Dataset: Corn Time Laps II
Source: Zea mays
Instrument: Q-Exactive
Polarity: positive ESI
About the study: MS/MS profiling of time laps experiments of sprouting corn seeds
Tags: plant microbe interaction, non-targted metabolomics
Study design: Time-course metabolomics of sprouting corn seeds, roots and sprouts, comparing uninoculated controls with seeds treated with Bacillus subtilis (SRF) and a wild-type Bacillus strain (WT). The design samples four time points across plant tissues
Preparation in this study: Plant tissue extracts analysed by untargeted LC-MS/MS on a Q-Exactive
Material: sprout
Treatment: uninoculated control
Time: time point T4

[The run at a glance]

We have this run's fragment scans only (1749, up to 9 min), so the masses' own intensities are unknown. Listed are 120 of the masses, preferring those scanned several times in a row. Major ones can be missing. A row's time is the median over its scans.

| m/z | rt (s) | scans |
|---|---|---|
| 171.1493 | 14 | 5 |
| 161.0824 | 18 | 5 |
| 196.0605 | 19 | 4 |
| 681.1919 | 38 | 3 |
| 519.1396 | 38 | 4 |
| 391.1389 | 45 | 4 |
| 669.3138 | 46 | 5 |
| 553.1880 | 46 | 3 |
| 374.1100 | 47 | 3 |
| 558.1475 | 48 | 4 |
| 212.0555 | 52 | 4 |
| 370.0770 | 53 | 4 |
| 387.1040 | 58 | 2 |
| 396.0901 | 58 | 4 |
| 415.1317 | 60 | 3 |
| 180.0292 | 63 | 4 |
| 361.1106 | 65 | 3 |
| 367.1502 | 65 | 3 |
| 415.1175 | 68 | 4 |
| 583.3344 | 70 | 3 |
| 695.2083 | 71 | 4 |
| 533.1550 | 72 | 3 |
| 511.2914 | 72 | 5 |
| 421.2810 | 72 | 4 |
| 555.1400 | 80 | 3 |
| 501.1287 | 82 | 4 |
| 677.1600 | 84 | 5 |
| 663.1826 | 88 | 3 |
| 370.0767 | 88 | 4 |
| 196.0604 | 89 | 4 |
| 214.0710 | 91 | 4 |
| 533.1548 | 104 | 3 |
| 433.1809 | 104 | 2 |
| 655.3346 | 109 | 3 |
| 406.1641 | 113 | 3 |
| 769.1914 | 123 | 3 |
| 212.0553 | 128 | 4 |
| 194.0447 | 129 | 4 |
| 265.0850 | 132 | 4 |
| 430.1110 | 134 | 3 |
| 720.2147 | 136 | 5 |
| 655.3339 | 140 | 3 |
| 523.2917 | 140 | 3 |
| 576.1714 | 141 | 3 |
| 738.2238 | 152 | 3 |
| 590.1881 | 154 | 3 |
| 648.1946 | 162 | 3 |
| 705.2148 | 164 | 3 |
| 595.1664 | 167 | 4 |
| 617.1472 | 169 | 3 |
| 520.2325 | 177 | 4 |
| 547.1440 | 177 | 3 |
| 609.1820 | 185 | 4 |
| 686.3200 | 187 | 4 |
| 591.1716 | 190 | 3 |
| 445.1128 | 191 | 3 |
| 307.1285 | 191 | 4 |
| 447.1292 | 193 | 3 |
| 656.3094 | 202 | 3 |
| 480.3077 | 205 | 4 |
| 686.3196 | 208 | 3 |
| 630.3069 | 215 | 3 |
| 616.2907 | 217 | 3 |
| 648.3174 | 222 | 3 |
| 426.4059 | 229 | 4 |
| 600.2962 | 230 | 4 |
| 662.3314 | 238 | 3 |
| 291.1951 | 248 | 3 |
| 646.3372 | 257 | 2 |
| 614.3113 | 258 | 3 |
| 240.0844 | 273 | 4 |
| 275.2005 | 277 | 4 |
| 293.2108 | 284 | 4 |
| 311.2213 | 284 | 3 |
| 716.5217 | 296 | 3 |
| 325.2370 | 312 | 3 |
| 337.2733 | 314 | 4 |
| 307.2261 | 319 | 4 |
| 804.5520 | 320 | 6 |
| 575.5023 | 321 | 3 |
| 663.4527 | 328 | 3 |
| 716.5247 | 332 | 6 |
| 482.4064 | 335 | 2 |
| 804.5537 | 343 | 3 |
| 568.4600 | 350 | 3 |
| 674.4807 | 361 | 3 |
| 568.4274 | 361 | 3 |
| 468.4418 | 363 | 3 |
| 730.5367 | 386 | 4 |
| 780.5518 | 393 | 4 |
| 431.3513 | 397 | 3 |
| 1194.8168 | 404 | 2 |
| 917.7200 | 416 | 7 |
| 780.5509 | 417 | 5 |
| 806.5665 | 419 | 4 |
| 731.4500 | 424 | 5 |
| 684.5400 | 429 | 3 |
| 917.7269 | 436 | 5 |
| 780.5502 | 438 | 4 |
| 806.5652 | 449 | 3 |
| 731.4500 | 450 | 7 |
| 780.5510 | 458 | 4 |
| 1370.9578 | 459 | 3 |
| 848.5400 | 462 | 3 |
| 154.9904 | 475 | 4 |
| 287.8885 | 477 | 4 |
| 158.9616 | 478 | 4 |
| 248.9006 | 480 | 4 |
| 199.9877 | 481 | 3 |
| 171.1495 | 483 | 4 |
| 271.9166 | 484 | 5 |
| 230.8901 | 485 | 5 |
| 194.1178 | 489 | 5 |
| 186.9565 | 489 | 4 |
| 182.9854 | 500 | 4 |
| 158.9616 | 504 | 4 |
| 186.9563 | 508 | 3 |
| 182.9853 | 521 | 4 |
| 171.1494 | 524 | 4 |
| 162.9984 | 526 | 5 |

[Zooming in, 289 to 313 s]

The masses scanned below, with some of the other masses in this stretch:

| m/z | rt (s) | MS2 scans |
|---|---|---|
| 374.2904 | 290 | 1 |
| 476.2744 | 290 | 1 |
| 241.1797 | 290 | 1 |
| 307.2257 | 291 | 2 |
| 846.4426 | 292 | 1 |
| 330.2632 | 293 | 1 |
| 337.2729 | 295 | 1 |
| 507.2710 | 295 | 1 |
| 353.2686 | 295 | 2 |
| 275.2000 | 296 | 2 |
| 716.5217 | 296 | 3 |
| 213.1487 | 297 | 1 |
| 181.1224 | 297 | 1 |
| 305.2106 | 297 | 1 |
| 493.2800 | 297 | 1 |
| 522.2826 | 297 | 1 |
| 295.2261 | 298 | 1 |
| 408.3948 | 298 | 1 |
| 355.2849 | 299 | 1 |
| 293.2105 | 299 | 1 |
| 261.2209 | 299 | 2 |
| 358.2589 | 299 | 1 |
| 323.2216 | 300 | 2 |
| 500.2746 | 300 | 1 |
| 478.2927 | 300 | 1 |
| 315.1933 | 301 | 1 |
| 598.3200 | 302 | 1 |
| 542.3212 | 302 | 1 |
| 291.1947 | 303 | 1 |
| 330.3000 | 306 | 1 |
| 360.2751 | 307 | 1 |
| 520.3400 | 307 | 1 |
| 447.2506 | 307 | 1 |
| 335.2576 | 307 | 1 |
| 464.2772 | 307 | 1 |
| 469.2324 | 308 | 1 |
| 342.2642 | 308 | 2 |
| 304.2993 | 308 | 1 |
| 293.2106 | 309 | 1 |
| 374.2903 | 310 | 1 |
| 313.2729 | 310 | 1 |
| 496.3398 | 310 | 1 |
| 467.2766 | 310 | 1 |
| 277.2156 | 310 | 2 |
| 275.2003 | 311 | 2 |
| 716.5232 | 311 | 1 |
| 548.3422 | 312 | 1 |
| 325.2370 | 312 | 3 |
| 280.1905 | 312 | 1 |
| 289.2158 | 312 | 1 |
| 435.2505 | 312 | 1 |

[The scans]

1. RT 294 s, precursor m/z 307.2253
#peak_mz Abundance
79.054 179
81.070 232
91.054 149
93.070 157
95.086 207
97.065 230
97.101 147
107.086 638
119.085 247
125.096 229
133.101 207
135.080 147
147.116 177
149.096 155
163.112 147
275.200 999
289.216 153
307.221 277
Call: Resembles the [M+H-2H2O]+ spectrum of FA 18:2;O3 (m/z 293.2111); the precursor differs by +CH2. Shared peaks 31, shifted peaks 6. That gives C19H31O3+. Likely change: one more CH2 (methylated form or homolog). The formula is firmer than the structure.
Peak formulas, by exact mass: m/z 79.054 C6H7+ | m/z 81.070 C6H9+ | m/z 91.054 C7H7+ | m/z 93.070 C7H9+ | m/z 95.086 C7H11+ | m/z 97.065 C6H9O+ | m/z 97.101 C7H13+ | m/z 107.086 C8H11+ | m/z 119.085 C9H11+ (C10H20O3 lost) | m/z 125.096 C8H13O+ (C11H18O2 lost) | m/z 133.101 C10H13+ (C9H18O3 lost) | m/z 135.080 C9H11O+ (C10H20O2 lost) | m/z 147.116 C11H15+ (C8H16O3 lost) | m/z 149.096 C10H13O+ (C9H18O2 lost) | m/z 163.112 C11H15O+ (C8H16O2 lost) | m/z 275.200 C18H27O2+ (CH4O lost) | m/z 289.216 C19H29O2+ (H2O lost)

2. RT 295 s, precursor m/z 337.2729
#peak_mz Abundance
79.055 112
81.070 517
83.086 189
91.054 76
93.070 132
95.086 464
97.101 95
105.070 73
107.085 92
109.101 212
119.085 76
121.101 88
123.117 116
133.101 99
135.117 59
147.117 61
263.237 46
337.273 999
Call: A weak lead: MG 18:2, C21H38O4, [M+H-H2O]+.
Peak formulas, by exact mass: m/z 79.055 C6H7+ | m/z 81.070 C6H9+ | m/z 83.086 C6H11+ | m/z 91.054 C7H7+ | m/z 93.070 C7H9+ | m/z 95.086 C7H11+ | m/z 97.101 C7H13+ | m/z 105.070 C8H9+ | m/z 107.085 C8H11+ | m/z 109.101 C8H13+ | m/z 119.085 C9H11+ | m/z 121.101 C9H13+ | m/z 123.117 C9H15+ | m/z 133.101 C10H13+ | m/z 135.117 C10H15+ | m/z 147.117 C11H15+ (C10H22O3 lost) | m/z 263.237 C18H31O+ (C3H6O2 lost) | m/z 337.273 C21H37O3+ precursor

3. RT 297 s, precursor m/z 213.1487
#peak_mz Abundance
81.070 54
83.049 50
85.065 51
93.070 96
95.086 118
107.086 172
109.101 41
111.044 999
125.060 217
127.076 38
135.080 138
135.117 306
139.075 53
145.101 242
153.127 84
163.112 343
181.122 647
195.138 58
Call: Composition C12H21O3+; not identified further.
Peak formulas, by exact mass: m/z 81.070 C6H9+ (C6H12O3 lost) | m/z 83.049 C5H7O+ (C7H14O2 lost) | m/z 85.065 C5H9O+ (C7H12O2 lost) | m/z 93.070 C7H9+ (C5H12O3 lost) | m/z 95.086 C7H11+ (C5H10O3 lost) | m/z 107.086 C8H11+ (C4H10O3 lost) | m/z 109.101 C8H13+ (C4H8O3 lost) | m/z 111.044 C6H7O2+ (C6H14O lost) | m/z 125.060 C7H9O2+ (C5H12O lost) | m/z 135.080 C9H11O+ | m/z 135.117 C10H15+ (C2H6O3 lost) | m/z 139.075 C8H11O2+ (C4H10O lost) | m/z 145.101 C11H13+ | m/z 153.127 C10H17O+ (C2H4O2 lost) | m/z 163.112 C11H15O+ | m/z 181.122 C11H17O2+ (CH4O lost) | m/z 195.138 C12H19O2+ (H2O lost)

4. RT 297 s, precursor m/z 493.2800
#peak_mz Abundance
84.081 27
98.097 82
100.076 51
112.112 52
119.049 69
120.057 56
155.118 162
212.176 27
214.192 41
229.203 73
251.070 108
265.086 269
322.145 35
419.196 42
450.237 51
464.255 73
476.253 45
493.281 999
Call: [M+H]+ of C28H36N4O4; a weak lead is O=C1C2c3cc(ccc3OC2c2ccc(O)cc2)C2CC(O)=NCCCN1CCCCNCCCN2 or something close to it. Class: 2-arylbenzofuran flavonoids.
Peak formulas, by exact mass: m/z 84.081 C5H10N+ | m/z 98.097 C6H12N+ | m/z 100.076 C5H10NO+ | m/z 112.112 C7H14N+ | m/z 119.049 C8H7O+ | m/z 120.057 C8H8O+• | m/z 155.118 C8H15N2O+ | m/z 212.176 C11H22N3O+ | m/z 214.192 C11H24N3O+ | m/z 229.203 C11H25N4O+ | m/z 251.070 C16H11O3+ | m/z 265.086 C17H13O3+ | m/z 322.145 C20H20NO3+ (C8H17N3O lost) | m/z 419.196 C25H27N2O4+ (C3H10N2 lost) | m/z 450.237 C26H32N3O4+ (C2H5N lost) | m/z 464.255 C27H34N3O4+ (CH3N lost) | m/z 476.253 C28H34N3O4+ (NH3 lost) | m/z 493.281 C28H37N4O4+ precursor
Structure candidates for C28H36N4O4 [M+H]+, most likely first: O=C1C2c3cc(ccc3OC2c2ccc(O)cc2)C2CC(O)=NCCCN1CCCCNCCCN2: 0.35 | O=C1CC2NCCCNCCCCN(CCCN1)C(=O)C=Cc1ccc(O)c(c1)Oc1ccc2cc1: 0.12 | O=C1CC2NCCCNCCCCN(CCCN1)C(=O)C1c3c(cccc32)OC1c1ccc(O)cc1: 0.11 | O=C1CC2NCCCCNCCCN(CCCN1)C(=O)C1c3cc2ccc3OC1c1ccc(O)cc1: 0.06 | other: 0.36

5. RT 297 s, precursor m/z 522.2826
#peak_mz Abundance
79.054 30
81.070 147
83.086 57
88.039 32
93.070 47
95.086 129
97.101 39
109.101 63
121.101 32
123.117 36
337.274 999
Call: Composition C24H45NO9P+; not identified further. Class: Glycerophospholipids.
Peak formulas, by exact mass: m/z 81.070 C6H9+ | m/z 83.086 C6H11+ | m/z 93.070 C7H9+ | m/z 95.086 C7H11+ | m/z 109.101 C8H13+ | m/z 337.274 C21H37O3+ (C3H8NO6P lost)

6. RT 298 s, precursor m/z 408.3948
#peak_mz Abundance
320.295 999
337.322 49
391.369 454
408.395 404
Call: C25H50N3O+; most likely C25H49N3O as [M+H]+. No structure assigned. Class: Carboximidic acids and derivatives.
Peak formulas, by exact mass: m/z 320.295 C21H38NO+ (C4H12N2 lost) | m/z 337.322 C21H41N2O+ (C4H9N lost) | m/z 391.369 C25H47N2O+ (NH3 lost) | m/z 408.395 C25H50N3O+ precursor

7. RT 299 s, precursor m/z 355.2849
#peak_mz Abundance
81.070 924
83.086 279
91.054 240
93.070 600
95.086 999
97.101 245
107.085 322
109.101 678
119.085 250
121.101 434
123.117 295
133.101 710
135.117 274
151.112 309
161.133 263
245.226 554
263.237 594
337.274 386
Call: Appears at about the same time as scan 2, and together they fit one molecule, C21H38O4, as [M+H-H2O]+ there and [M+H]+ here. So this ion is probably C21H39O4+.
Peak formulas, by exact mass: m/z 81.070 C6H9+ | m/z 83.086 C6H11+ | m/z 91.054 C7H7+ | m/z 93.070 C7H9+ | m/z 95.086 C7H11+ | m/z 97.101 C7H13+ | m/z 107.085 C8H11+ | m/z 109.101 C8H13+ | m/z 119.085 C9H11+ | m/z 121.101 C9H13+ | m/z 123.117 C9H15+ | m/z 133.101 C10H13+ | m/z 135.117 C10H15+ | m/z 151.112 C10H15O+ | m/z 161.133 C12H17+ | m/z 245.226 C18H29+ | m/z 263.237 C18H31O+ (C3H8O3 lost) | m/z 337.274 C21H37O3+ (H2O lost)

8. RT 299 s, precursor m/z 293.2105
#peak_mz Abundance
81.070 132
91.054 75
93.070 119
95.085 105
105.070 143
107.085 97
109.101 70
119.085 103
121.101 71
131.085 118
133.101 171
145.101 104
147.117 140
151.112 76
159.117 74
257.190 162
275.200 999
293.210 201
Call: Composition C18H29O3+; not identified further.
Peak formulas, by exact mass: m/z 81.070 C6H9+ | m/z 91.054 C7H7+ | m/z 93.070 C7H9+ | m/z 95.085 C7H11+ (C11H18O3 lost) | m/z 105.070 C8H9+ (C10H20O3 lost) | m/z 107.085 C8H11+ (C10H18O3 lost) | m/z 109.101 C8H13+ (C10H16O3 lost) | m/z 119.085 C9H11+ (C9H18O3 lost) | m/z 121.101 C9H13+ (C9H16O3 lost) | m/z 131.085 C10H11+ (C8H18O3 lost) | m/z 133.101 C10H13+ (C8H16O3 lost) | m/z 145.101 C11H13+ (C7H16O3 lost) | m/z 147.117 C11H15+ (C7H14O3 lost) | m/z 151.112 C10H15O+ (C8H14O2 lost) | m/z 159.117 C12H15+ (C6H14O3 lost) | m/z 257.190 C18H25O+ (2 H2O lost) | m/z 275.200 C18H27O2+ (H2O lost) | m/z 293.210 C18H29O3+ precursor

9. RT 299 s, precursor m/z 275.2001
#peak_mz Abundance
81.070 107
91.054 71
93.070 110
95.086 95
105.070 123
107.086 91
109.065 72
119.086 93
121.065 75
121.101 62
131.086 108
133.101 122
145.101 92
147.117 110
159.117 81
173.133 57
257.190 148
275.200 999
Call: Composition C18H27O2+; not identified further.
Peak formulas, by exact mass: m/z 81.070 C6H9+ (C12H18O2 lost) | m/z 91.054 C7H7+ (C11H20O2 lost) | m/z 93.070 C7H9+ (C11H18O2 lost) | m/z 95.086 C7H11+ (C11H16O2 lost) | m/z 105.070 C8H9+ (C10H18O2 lost) | m/z 107.086 C8H11+ (C10H16O2 lost) | m/z 109.065 C7H9O+ (C11H18O lost) | m/z 119.086 C9H11+ (C9H16O2 lost) | m/z 121.065 C8H9O+ (C10H18O lost) | m/z 121.101 C9H13+ (C9H14O2 lost) | m/z 131.086 C10H11+ (C8H16O2 lost) | m/z 133.101 C10H13+ (C8H14O2 lost) | m/z 145.101 C11H13+ (C7H14O2 lost) | m/z 147.117 C11H15+ (C7H12O2 lost) | m/z 159.117 C12H15+ (C6H12O2 lost) | m/z 173.133 C13H17+ (C5H10O2 lost) | m/z 257.190 C18H25O+ (H2O lost) | m/z 275.200 C18H27O2+ precursor

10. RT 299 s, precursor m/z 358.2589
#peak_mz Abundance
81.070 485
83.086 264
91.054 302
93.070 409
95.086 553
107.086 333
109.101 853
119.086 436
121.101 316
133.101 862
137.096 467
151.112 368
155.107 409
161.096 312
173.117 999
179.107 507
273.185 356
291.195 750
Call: C19H36NO5+; most likely C19H32O5 as [M+NH4]+. No structure assigned.
Peak formulas, by exact mass: m/z 81.070 C6H9+ | m/z 83.086 C6H11+ | m/z 91.054 C7H7+ | m/z 93.070 C7H9+ | m/z 95.086 C7H11+ | m/z 107.086 C8H11+ | m/z 109.101 C8H13+ | m/z 119.086 C9H11+ | m/z 121.101 C9H13+ | m/z 133.101 C10H13+ | m/z 137.096 C9H13O+ | m/z 151.112 C10H15O+ | m/z 155.107 C9H15O2+ | m/z 161.096 C11H13O+ | m/z 173.117 C9H17O3+ (C10H19NO2 lost) | m/z 179.107 C11H15O2+ | m/z 273.185 C18H25O2+ | m/z 291.195 C18H27O3+

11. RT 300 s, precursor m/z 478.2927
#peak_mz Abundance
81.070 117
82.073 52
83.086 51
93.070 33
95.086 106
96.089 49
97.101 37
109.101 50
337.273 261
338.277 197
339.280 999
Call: Composition C23H45NO7P+; not identified further. Class: Glycerophospholipids.
Peak formulas, by exact mass: m/z 81.070 C6H9+ | m/z 83.086 C6H11+ | m/z 95.086 C7H11+ | m/z 109.101 C8H13+ | m/z 337.273 C21H37O3+ (C2H8NO4P lost)

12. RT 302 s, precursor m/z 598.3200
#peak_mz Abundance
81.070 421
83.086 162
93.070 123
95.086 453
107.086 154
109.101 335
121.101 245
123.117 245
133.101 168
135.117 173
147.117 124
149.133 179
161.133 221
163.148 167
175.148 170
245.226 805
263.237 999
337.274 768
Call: By mass alone: 163.148 C12H19+, 161.133 C12H17+, 149.133 C11H17+, 147.117 C11H15+, 135.117 C10H15+, 133.101 C10H13+, 123.117 C9H15+, 121.101 C9H13+, 109.101 C8H13+, 107.086 C8H11+, 95.086 C7H11+, 93.070 C7H9+, 83.086 C6H11+, 81.070 C6H9+. Formula candidates: C30H48NO11+ 0.20.

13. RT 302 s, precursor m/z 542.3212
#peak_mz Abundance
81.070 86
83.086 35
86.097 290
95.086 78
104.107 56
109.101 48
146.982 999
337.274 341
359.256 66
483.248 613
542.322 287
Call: C26H50NNaO7P+; most likely C26H50NO7P as [M+Na]+. No structure assigned. Class: Glycerophospholipids.
Peak formulas, by exact mass: m/z 81.070 C6H9+ | m/z 86.097 C5H12N+ | m/z 95.086 C7H11+ | m/z 104.107 C5H14NO+ | m/z 109.101 C8H13+ | m/z 146.982 C2H5NaO4P+ | m/z 337.274 C21H37O3+ | m/z 359.256 C21H36NaO3+ (C5H14NO4P lost) | m/z 483.248 C23H41NaO7P+ (C3H9N lost) | m/z 542.322 C26H50NNaO7P+ precursor

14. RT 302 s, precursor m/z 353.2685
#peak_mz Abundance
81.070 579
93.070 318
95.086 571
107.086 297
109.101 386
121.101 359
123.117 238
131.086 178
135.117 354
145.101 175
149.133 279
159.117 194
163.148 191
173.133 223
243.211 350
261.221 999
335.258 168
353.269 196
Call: Composition C21H37O4+; not identified further. Class: Fatty Acyls.
Peak formulas, by exact mass: m/z 81.070 C6H9+ | m/z 93.070 C7H9+ | m/z 95.086 C7H11+ | m/z 107.086 C8H11+ | m/z 109.101 C8H13+ | m/z 121.101 C9H13+ | m/z 123.117 C9H15+ | m/z 131.086 C10H11+ | m/z 135.117 C10H15+ | m/z 145.101 C11H13+ | m/z 149.133 C11H17+ | m/z 159.117 C12H15+ | m/z 163.148 C12H19+ (C9H18O4 lost) | m/z 173.133 C13H17+ | m/z 243.211 C18H27+ | m/z 261.221 C18H29O+ (C3H8O3 lost) | m/z 335.258 C21H35O3+ (H2O lost) | m/z 353.269 C21H37O4+ precursor

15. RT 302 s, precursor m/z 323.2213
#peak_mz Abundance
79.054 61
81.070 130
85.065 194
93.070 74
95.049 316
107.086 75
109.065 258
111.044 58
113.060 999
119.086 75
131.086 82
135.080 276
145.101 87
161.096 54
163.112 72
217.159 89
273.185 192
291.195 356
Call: Appears at about the same time as scan 10, and together they fit one molecule, C19H32O5, as [M+NH4]+ there and [M+H-H2O]+ here. The ion is then C19H31O4+.
Peak formulas, by exact mass: m/z 79.054 C6H7+ | m/z 81.070 C6H9+ | m/z 85.065 C5H9O+ | m/z 93.070 C7H9+ | m/z 95.049 C6H7O+ | m/z 107.086 C8H11+ | m/z 109.065 C7H9O+ | m/z 111.044 C6H7O2+ | m/z 113.060 C6H9O2+ | m/z 119.086 C9H11+ | m/z 131.086 C10H11+ (C9H20O4 lost) | m/z 135.080 C9H11O+ (C10H20O3 lost) | m/z 145.101 C11H13+ (C8H18O4 lost) | m/z 161.096 C11H13O+ (C8H18O3 lost) | m/z 163.112 C11H15O+ (C8H16O3 lost) | m/z 217.159 C15H21O+ (C4H10O3 lost) | m/z 273.185 C18H25O2+ | m/z 291.195 C18H27O3+ (CH4O lost)

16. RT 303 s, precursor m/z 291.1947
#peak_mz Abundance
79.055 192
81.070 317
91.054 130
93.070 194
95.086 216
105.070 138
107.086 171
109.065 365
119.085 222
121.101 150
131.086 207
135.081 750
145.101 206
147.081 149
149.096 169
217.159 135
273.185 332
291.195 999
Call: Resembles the [M+H]+ spectrum of 8-[3-oxo-2-[(E)-pent-2-enyl]cyclopenten-1-yl]octanoic acid (CCC=CCC1=C(CCCCCCCC(=O)O)CCC1=O, m/z 293.2111); the precursor differs by -H2. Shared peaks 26, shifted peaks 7. Ion C18H27O3+, neutral C18H26O3. Probably two fewer hydrogens (one more ring or double bond); the site is not known. Treat the relationship as a lead only.
Peak formulas, by exact mass: m/z 79.055 C6H7+ | m/z 81.070 C6H9+ | m/z 91.054 C7H7+ | m/z 93.070 C7H9+ (C11H18O3 lost) | m/z 95.086 C7H11+ (C11H16O3 lost) | m/z 105.070 C8H9+ (C10H18O3 lost) | m/z 107.086 C8H11+ (C10H16O3 lost) | m/z 109.065 C7H9O+ (C11H18O2 lost) | m/z 119.085 C9H11+ (C9H16O3 lost) | m/z 121.101 C9H13+ (C9H14O3 lost) | m/z 131.086 C10H11+ (C8H16O3 lost) | m/z 135.081 C9H11O+ (C9H16O2 lost) | m/z 145.101 C11H13+ (C7H14O3 lost) | m/z 147.081 C10H11O+ (C8H16O2 lost) | m/z 149.096 C10H13O+ (C8H14O2 lost) | m/z 273.185 C18H25O2+ (H2O lost) | m/z 291.195 C18H27O3+ precursor

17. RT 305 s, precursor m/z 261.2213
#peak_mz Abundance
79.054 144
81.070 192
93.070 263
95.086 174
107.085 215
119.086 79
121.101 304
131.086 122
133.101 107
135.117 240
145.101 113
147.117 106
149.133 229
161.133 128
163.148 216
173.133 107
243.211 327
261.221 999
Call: Composition C18H29O+; not identified further. Class: Fatty Acyls.
Peak formulas, by exact mass: m/z 79.054 C6H7+ (C12H22O lost) | m/z 81.070 C6H9+ (C12H20O lost) | m/z 93.070 C7H9+ (C11H20O lost) | m/z 95.086 C7H11+ (C11H18O lost) | m/z 107.085 C8H11+ (C10H18O lost) | m/z 119.086 C9H11+ (C9H18O lost) | m/z 121.101 C9H13+ (C9H16O lost) | m/z 131.086 C10H11+ (C8H18O lost) | m/z 133.101 C10H13+ (C8H16O lost) | m/z 135.117 C10H15+ (C8H14O lost) | m/z 145.101 C11H13+ (C7H16O lost) | m/z 147.117 C11H15+ (C7H14O lost) | m/z 149.133 C11H17+ (C7H12O lost) | m/z 161.133 C12H17+ (C6H12O lost) | m/z 163.148 C12H19+ (C6H10O lost) | m/z 173.133 C13H17+ (C5H12O lost) | m/z 243.211 C18H27+ (H2O lost) | m/z 261.221 C18H29O+ precursor

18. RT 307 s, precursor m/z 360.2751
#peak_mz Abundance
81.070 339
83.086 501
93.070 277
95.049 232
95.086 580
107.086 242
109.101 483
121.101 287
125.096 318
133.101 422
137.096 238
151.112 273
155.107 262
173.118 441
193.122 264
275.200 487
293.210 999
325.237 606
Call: C19H38NO5+; most likely C19H34O5 as [M+NH4]+. No structure assigned. Class: Fatty Acyls.
Peak formulas, by exact mass: m/z 81.070 C6H9+ | m/z 83.086 C6H11+ | m/z 93.070 C7H9+ | m/z 95.049 C6H7O+ | m/z 95.086 C7H11+ | m/z 107.086 C8H11+ | m/z 109.101 C8H13+ | m/z 121.101 C9H13+ | m/z 125.096 C8H13O+ | m/z 133.101 C10H13+ | m/z 137.096 C9H13O+ | m/z 151.112 C10H15O+ | m/z 155.107 C9H15O2+ | m/z 173.118 C9H17O3+ (C10H21NO2 lost) | m/z 193.122 C12H17O2+ | m/z 275.200 C18H27O2+ | m/z 293.210 C18H29O3+ | m/z 325.237 C19H33O4+ (H2O + NH3 lost)

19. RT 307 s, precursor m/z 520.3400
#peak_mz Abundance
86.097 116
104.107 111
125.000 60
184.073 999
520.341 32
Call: Level 3: LPC 18:2 | C26H50NO7P | [M+H]+. The chain is known only by its carbons and double bonds.
Peak formulas, by exact mass: m/z 86.097 C5H12N+ | m/z 104.107 C5H14NO+ | m/z 125.000 C2H6O4P+ | m/z 184.073 C5H15NO4P+ | m/z 520.341 C26H51NO7P+ precursor

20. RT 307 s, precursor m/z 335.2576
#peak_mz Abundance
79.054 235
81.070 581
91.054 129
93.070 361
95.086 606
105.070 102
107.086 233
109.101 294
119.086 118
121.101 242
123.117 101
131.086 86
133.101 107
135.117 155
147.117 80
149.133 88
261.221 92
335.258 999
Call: Composition C21H35O3+; not identified further.
Peak formulas, by exact mass: m/z 79.054 C6H7+ | m/z 81.070 C6H9+ | m/z 91.054 C7H7+ | m/z 93.070 C7H9+ | m/z 95.086 C7H11+ | m/z 105.070 C8H9+ | m/z 107.086 C8H11+ | m/z 109.101 C8H13+ | m/z 119.086 C9H11+ | m/z 121.101 C9H13+ | m/z 123.117 C9H15+ | m/z 131.086 C10H11+ | m/z 133.101 C10H13+ | m/z 135.117 C10H15+ | m/z 147.117 C11H15+ (C10H20O3 lost) | m/z 149.133 C11H17+ (C10H18O3 lost) | m/z 261.221 C18H29O+ (C3H6O2 lost) | m/z 335.258 C21H35O3+ precursor

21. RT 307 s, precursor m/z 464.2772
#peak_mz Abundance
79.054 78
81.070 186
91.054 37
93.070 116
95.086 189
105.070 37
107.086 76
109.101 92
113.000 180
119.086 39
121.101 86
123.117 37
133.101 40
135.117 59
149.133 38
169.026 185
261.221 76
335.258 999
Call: C22H43NO7P+; most likely C22H39O7P as [M+NH4]+. No structure assigned. Class: Glycerophospholipids.
Peak formulas, by exact mass: m/z 79.054 C6H7+ | m/z 81.070 C6H9+ | m/z 93.070 C7H9+ | m/z 95.086 C7H11+ | m/z 107.086 C8H11+ | m/z 109.101 C8H13+ | m/z 113.000 CH6O4P+ | m/z 121.101 C9H13+ | m/z 135.117 C10H15+ | m/z 169.026 C4H10O5P+ | m/z 261.221 C18H29O+ | m/z 335.258 C21H35O3+
Structure candidates for C22H39O7P [M+NH4]+, most likely first: CCC=CCC=CCC=CCCCCCCCC(=O)OCC(O)COP(=O)(O)OC (in silico): 0.16 | CCC=CCC=CCC=CCCCCCCCC(=O)OC(CO)COP(=O)(O)OC (in silico): 0.03 | other: 0.81

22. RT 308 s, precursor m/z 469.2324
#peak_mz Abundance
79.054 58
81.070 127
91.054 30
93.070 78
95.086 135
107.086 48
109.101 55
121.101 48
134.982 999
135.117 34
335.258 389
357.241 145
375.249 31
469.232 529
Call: Elutes with scan 21, and the two masses fit one molecule, C22H39O7P, as [M+NH4]+ there and [M+Na]+ here. So this ion is probably C22H39NaO7P+.
Peak formulas, by exact mass: m/z 79.054 C6H7+ | m/z 81.070 C6H9+ | m/z 93.070 C7H9+ | m/z 95.086 C7H11+ | m/z 107.086 C8H11+ | m/z 109.101 C8H13+ | m/z 121.101 C9H13+ | m/z 134.982 CH5NaO4P+ | m/z 335.258 C21H35O3+ (CH4NaO4P lost) | m/z 469.232 C22H39NaO7P+ precursor

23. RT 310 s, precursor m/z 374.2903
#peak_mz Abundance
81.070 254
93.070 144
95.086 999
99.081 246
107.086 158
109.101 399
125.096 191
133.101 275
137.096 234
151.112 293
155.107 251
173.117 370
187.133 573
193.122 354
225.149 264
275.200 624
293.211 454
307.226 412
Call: C20H40NO5+; most likely C20H36O5 as [M+NH4]+. No structure assigned.
Peak formulas, by exact mass: m/z 81.070 C6H9+ | m/z 93.070 C7H9+ | m/z 95.086 C7H11+ | m/z 99.081 C6H11O+ | m/z 107.086 C8H11+ | m/z 109.101 C8H13+ | m/z 125.096 C8H13O+ | m/z 133.101 C10H13+ | m/z 137.096 C9H13O+ | m/z 151.112 C10H15O+ | m/z 155.107 C9H15O2+ | m/z 173.117 C9H17O3+ | m/z 187.133 C10H19O3+ (C10H21NO2 lost) | m/z 193.122 C12H17O2+ | m/z 275.200 C18H27O2+ | m/z 293.211 C18H29O3+ | m/z 307.226 C19H31O3+

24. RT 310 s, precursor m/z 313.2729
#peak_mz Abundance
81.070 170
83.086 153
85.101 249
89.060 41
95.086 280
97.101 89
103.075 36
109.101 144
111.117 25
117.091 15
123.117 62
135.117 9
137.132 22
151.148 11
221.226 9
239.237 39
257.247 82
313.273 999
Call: Composition C19H37O3+; not identified further. Class: Glycerolipids.
Peak formulas, by exact mass: m/z 81.070 C6H9+ | m/z 83.086 C6H11+ | m/z 85.101 C6H13+ | m/z 95.086 C7H11+ | m/z 97.101 C7H13+ | m/z 103.075 C5H11O2+ | m/z 109.101 C8H13+ | m/z 111.117 C8H15+ | m/z 117.091 C6H13O2+ (C13H24O lost) | m/z 123.117 C9H15+ (C10H22O3 lost) | m/z 137.132 C10H17+ (C9H20O3 lost) | m/z 151.148 C11H19+ (C8H18O3 lost) | m/z 239.237 C16H31O+ (C3H6O2 lost) | m/z 257.247 C16H33O2+ (C3H4O lost) | m/z 313.273 C19H37O3+ precursor

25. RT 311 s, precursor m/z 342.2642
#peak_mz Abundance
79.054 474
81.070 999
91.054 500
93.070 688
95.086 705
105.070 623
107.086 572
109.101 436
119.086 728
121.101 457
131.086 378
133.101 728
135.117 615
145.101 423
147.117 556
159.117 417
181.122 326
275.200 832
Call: Composition C19H36NO4+; not identified further.
Peak formulas, by exact mass: m/z 79.054 C6H7+ | m/z 81.070 C6H9+ | m/z 91.054 C7H7+ | m/z 93.070 C7H9+ | m/z 95.086 C7H11+ | m/z 105.070 C8H9+ | m/z 107.086 C8H11+ | m/z 109.101 C8H13+ | m/z 119.086 C9H11+ | m/z 121.101 C9H13+ | m/z 131.086 C10H11+ | m/z 133.101 C10H13+ | m/z 135.117 C10H15+ | m/z 145.101 C11H13+ | m/z 147.117 C11H15+ | m/z 159.117 C12H15+ | m/z 181.122 C11H17O2+ (C8H19NO2 lost) | m/z 275.200 C18H27O2+

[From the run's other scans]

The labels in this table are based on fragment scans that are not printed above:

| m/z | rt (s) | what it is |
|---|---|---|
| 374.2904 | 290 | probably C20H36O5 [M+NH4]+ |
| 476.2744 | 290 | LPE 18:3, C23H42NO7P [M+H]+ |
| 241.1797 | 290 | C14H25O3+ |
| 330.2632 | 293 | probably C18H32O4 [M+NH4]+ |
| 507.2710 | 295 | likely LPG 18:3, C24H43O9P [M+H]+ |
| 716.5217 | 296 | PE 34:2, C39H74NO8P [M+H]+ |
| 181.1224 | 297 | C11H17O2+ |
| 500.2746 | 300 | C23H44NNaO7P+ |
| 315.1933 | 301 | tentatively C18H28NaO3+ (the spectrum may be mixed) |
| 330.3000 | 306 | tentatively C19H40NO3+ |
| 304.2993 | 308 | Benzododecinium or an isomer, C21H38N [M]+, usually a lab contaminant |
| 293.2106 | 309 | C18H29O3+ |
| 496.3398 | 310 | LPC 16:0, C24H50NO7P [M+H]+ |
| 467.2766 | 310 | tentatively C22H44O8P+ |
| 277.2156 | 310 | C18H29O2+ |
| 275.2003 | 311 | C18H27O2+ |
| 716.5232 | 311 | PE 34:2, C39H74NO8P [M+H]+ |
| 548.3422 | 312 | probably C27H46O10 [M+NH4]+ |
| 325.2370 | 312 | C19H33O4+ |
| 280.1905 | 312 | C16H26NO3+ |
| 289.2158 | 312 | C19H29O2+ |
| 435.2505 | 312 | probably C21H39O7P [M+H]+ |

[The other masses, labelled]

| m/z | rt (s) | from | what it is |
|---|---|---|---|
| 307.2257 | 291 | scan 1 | C19H31O3+ |
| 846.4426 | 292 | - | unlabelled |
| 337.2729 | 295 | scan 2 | tentatively MG 18:2, C21H38O4 [M+H-H2O]+ |
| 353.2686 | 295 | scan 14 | C21H37O4+ |
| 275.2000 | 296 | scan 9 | C18H27O2+ |
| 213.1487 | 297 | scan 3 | C12H21O3+ |
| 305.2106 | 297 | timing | probably [M+H-2H2O]+ of the molecule that gives 358.2589 (C19H32O5) |
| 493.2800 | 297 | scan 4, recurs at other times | tentatively O=C1C2c3cc(ccc3OC2c2ccc(O)cc2)C2CC(O)=NCCCN1CCCCNCCCN2 or an isomer, C28H36N4O4 [M+H]+ (perhaps background, or a peak's tail) |
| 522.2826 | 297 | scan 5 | C24H45NO9P+ |
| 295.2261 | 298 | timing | probably [M+H-H2O]+ of the molecule that gives 330.2632 (C18H32O4) |
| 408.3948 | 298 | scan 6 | probably C25H49N3O [M+H]+ |
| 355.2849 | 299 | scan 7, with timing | probably [M+H]+ of the molecule that gives 337.2729 (tentatively MG 18:2) |
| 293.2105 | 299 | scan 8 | C18H29O3+ |
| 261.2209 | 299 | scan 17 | C18H29O+ |
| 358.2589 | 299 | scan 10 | probably C19H32O5 [M+NH4]+ |
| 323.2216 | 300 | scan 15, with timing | probably [M+H-H2O]+ of the molecule that gives 358.2589 (C19H32O5) |
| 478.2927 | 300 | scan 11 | C23H45NO7P+ |
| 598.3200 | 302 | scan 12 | unlabelled |
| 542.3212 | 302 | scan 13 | probably C26H50NO7P [M+Na]+ |
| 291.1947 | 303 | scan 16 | probably C18H26O3 [M+H]+ |
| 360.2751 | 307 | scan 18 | probably C19H34O5 [M+NH4]+ |
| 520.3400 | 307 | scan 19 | LPC 18:2, C26H50NO7P [M+H]+ |
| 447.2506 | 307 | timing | probably [M+H]+ of the molecule that gives 464.2772 (C22H39O7P) |
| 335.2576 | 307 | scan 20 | C21H35O3+ |
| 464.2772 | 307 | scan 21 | probably C22H39O7P [M+NH4]+ |
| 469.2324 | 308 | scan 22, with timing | probably [M+Na]+ of the molecule that gives 464.2772 (C22H39O7P) |
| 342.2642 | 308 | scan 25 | C19H36NO4+ |
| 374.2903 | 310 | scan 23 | probably C20H36O5 [M+NH4]+ |
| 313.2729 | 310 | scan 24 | C19H37O3+ |

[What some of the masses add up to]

- At 293 s, 2 masses probably come from one molecule, C18H32O4: 330.2632 [M+NH4]+ and 295.2261 [M+H-H2O]+.
- At 295 s, 2 masses probably come from one molecule, tentatively MG 18:2 (C21H38O4): 337.2729 [M+H-H2O]+ and 355.2849 [M+H]+.
- At 299 s, 3 masses probably come from one molecule, C19H32O5: 358.2589 [M+NH4]+, 323.2216 [M+H-H2O]+ and 305.2106 [M+H-2H2O]+.
- At 307 s, 3 masses probably come from one molecule, C22H39O7P: 464.2772 [M+NH4]+, 447.2506 [M+H]+ and 469.2324 [M+Na]+.